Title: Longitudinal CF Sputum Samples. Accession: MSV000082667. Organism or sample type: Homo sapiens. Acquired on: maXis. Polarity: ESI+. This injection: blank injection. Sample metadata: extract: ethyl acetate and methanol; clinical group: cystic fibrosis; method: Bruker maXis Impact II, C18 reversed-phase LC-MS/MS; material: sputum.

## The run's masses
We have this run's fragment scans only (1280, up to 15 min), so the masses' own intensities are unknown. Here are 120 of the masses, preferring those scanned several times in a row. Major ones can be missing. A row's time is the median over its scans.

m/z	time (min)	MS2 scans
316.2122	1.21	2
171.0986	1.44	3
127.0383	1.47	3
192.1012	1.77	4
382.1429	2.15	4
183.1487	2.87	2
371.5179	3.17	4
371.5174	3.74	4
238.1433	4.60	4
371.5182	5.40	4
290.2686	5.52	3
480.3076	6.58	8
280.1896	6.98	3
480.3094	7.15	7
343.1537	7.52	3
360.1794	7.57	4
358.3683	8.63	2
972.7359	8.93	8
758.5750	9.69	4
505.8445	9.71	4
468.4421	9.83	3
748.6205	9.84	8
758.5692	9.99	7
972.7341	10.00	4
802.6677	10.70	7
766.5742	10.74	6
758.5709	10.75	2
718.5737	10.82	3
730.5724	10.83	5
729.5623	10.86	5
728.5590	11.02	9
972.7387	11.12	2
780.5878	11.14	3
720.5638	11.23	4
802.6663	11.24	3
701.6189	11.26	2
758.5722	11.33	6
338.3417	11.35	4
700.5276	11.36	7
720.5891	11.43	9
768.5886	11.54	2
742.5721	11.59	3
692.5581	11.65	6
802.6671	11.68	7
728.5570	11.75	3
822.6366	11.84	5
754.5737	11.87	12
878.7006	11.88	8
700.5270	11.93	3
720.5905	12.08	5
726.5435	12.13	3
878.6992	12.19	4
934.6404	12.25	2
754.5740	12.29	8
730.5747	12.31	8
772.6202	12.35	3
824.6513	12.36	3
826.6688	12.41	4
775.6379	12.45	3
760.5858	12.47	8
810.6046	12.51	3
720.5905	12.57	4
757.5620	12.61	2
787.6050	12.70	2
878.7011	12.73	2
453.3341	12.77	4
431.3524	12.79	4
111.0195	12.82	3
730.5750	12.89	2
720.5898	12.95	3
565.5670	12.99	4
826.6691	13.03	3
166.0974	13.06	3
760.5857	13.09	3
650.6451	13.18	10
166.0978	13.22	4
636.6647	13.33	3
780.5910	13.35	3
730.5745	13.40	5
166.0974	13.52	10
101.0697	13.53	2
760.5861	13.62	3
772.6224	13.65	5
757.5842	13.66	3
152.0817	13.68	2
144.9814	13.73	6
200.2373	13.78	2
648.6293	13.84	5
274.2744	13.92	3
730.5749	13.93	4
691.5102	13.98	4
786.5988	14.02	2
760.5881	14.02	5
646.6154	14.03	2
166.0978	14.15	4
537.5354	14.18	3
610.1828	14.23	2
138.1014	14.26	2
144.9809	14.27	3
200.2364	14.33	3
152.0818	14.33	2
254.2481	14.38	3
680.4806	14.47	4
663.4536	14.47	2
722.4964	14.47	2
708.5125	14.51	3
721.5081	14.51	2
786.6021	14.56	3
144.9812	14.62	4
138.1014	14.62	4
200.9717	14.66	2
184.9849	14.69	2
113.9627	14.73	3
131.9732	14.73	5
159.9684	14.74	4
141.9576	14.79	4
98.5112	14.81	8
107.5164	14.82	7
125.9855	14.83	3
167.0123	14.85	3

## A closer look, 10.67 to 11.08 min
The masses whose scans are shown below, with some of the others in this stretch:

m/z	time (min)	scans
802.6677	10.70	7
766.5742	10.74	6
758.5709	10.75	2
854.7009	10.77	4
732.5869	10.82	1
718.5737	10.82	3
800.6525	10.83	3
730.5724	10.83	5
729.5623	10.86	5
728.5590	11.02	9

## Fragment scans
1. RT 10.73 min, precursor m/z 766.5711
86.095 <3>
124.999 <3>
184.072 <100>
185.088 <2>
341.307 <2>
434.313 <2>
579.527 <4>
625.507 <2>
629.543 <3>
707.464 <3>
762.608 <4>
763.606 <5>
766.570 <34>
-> Lipid: PC O-36:5 (C44H80NO7P, [M+H]+). Only the total of carbons and double bonds is known.

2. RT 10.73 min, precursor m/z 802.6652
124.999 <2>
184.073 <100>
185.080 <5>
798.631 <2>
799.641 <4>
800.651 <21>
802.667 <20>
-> ether phosphatidylcholine; PC O-38:1; C46H92NO7P; [M+H]+.
Peak formulas, by exact mass:
- 185.080 C9H13O4+
- 802.667 precursor

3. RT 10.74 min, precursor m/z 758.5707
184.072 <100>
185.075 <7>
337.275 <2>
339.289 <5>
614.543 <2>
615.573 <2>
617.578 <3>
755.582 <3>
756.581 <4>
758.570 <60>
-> phosphatidylcholine; PC 34:2; C42H80NO8P; [M+H]+.
Peak formulas, by exact mass:
- 339.289 C21H39O3+
- 758.570 precursor

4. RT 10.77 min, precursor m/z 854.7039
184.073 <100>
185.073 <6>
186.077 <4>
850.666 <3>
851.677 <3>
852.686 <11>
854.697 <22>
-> C50H97NO7P+; most likely C50H96NO7P as [M+H]+. No structure assigned. Confidence 0.81.

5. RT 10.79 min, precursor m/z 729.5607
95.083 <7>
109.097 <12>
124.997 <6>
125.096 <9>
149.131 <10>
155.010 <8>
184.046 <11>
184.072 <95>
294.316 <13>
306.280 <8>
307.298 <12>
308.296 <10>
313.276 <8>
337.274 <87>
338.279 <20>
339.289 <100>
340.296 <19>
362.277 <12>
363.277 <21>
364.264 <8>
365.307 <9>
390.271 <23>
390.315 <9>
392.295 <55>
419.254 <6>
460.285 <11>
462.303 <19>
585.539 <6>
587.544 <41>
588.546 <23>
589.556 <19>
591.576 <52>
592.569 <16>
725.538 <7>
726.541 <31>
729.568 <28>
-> The ion is C41H79NO7P+. The selected precursor is its M+1 isotope peak. Confidence 0.91.

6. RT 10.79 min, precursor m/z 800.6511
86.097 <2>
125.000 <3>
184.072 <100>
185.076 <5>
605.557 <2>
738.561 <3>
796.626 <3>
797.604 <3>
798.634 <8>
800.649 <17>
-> Level 3: PC O-38:2 | C46H90NO7P | [M+H]+. Only the total of carbons and double bonds is known.

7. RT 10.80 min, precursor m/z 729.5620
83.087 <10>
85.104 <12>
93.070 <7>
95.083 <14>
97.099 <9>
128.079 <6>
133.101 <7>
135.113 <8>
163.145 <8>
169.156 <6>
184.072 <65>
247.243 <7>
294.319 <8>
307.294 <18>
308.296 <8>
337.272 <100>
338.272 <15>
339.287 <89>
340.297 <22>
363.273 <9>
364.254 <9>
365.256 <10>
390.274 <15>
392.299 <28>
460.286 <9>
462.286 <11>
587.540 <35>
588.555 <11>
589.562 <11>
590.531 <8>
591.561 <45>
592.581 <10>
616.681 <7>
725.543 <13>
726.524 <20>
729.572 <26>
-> A weak lead: PE O-36:3, C41H78NO7P, [M+H]+. The selected precursor is its M+1 isotope peak. Confidence 0.70.

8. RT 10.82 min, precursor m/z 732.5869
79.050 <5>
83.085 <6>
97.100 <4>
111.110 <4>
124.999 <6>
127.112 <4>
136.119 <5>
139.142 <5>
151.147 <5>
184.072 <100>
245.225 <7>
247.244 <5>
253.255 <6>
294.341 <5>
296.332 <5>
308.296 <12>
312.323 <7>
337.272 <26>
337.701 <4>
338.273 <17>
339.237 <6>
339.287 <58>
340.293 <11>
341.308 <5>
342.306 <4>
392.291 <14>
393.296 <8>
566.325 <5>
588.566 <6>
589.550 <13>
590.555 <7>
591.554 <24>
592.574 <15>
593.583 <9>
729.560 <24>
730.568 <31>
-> Lipid: PC O-33:1 (C41H82NO7P, [M+H]+).
Peak formulas, by exact mass:
- 83.085 C6H11+
- 124.999 C2H6O4P+
- 151.147 C11H19+
- 245.225 C18H29+
- 296.332 C20H42N+
- 308.296 C20H38NO+
- 312.323 C20H42NO+
- 337.272 C21H37O3+
- 339.287 C21H39O3+
- 393.296 C24H41O4+
- 593.583 C39H77O3+

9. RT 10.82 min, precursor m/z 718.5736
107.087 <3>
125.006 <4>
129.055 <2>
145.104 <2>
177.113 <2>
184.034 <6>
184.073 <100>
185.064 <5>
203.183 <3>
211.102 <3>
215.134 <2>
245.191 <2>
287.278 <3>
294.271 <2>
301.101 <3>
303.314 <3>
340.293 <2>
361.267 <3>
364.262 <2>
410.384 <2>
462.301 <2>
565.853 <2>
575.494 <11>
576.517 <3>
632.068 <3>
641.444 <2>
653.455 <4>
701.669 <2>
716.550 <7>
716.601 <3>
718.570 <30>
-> ether phosphatidylcholine; PC O-32:1; C40H80NO7P; [M+H]+.

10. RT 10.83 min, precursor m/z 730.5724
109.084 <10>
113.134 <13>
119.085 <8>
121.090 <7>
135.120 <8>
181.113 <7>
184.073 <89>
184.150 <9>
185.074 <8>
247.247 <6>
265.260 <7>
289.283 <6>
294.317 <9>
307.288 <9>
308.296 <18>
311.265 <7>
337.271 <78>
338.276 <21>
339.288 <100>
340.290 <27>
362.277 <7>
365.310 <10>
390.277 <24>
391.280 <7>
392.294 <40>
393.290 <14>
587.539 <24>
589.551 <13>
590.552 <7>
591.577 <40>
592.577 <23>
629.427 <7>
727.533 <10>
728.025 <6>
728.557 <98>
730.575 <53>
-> Best ion formula, uncertain: C41H81NO7P+. Confidence 0.81.
Peak formulas, by exact mass:
- 119.085 C9H11+
- 294.317 C20H40N+
- 308.296 C20H38NO+
- 337.271 C21H37O3+
- 339.288 C21H39O3+
- 587.539 C39H71O3+
- 589.551 C39H73O3+
- 590.552 C38H72NO3+
- 730.575 precursor

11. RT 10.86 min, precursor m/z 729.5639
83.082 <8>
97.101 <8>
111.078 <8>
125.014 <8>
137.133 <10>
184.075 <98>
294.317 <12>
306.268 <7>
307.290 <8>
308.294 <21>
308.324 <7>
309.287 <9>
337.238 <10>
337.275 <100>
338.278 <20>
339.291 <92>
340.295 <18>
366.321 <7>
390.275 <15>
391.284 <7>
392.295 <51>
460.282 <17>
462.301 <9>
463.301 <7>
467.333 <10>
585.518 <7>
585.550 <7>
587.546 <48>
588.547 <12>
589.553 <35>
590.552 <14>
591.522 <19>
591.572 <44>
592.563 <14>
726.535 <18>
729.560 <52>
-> Best ion formula, uncertain: C41H79NO7P+. The selected precursor is its M+1 isotope peak. Confidence 0.75.

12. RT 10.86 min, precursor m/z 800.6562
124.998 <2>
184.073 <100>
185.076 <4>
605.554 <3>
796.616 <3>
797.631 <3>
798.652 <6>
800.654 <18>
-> C46H91NO7P+; most likely C46H90NO7P as [M+H]+. No structure assigned. Confidence 0.88.

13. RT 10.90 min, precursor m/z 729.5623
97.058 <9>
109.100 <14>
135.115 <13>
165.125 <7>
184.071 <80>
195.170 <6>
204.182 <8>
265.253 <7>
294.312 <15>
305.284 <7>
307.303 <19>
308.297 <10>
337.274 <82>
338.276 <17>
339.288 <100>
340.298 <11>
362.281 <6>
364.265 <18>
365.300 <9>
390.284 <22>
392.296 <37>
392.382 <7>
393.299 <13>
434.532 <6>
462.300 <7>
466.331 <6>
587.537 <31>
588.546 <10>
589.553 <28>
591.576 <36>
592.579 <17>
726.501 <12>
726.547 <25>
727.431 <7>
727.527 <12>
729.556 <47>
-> The ion is C41H79NO7P+. The selected precursor is its M+1 isotope peak. Confidence 0.92.

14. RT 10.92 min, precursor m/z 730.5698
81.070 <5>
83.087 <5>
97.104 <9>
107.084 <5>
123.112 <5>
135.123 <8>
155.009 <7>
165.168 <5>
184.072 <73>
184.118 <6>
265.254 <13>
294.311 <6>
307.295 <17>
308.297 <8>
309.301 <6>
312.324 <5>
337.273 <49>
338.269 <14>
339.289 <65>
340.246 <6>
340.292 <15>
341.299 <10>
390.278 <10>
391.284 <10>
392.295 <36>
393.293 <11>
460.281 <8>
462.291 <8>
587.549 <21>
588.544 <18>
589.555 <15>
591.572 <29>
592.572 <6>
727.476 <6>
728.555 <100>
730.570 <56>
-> Best ion formula, uncertain: C41H81NO7P+. Confidence 0.75. Likely class: Glycerophospholipids.
Peak formulas, by exact mass:
- 81.070 C6H9+
- 107.084 C8H11+
- 155.009 C3H8O5P+
- 265.254 C18H33O+
- 312.324 C20H42NO+
- 337.273 C21H37O3+
- 338.269 C20H36NO3+
- 339.289 C21H39O3+
- 340.246 C19H34NO4+
- 391.284 C24H39O4+
- 392.295 C27H38NO+
- 460.281 C23H43NO6P+
- 587.549 C36H76O3P+
- 588.544 C35H75NO3P+
- 589.555 C39H73O3+
- 591.572 C39H75O3+
- 730.570 precursor

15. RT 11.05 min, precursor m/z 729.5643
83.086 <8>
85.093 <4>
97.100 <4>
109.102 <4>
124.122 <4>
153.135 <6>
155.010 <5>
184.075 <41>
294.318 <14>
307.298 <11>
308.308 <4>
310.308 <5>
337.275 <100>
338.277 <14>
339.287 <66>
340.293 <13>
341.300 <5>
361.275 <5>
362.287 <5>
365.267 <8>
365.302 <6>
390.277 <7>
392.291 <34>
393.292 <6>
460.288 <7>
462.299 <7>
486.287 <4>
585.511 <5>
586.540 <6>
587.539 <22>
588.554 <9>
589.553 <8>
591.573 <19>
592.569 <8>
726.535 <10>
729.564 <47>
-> A weak lead: PE O-36:3, C41H78NO7P, [M+H]+. The selected precursor is its M+1 isotope peak. Confidence 0.58.

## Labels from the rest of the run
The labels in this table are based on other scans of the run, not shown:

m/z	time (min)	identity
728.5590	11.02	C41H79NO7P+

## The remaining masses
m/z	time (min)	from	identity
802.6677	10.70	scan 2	PC O-38:1, C46H92NO7P [M+H]+
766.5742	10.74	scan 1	PC O-36:5, C44H80NO7P [M+H]+
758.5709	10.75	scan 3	PC 34:2, C42H80NO8P [M+H]+
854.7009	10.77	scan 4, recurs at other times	probably C50H96NO7P [M+H]+ (perhaps background, or a peak's tail)
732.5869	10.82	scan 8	PC O-33:1, C41H82NO7P [M+H]+
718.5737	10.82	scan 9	PC O-32:1, C40H80NO7P [M+H]+
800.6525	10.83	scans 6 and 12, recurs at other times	PC O-38:2, C46H90NO7P [M+H]+ (perhaps background, or a peak's tail)
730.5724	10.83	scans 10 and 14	tentatively C41H81NO7P+
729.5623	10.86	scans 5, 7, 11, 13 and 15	perhaps an isotope peak of C41H79NO7P+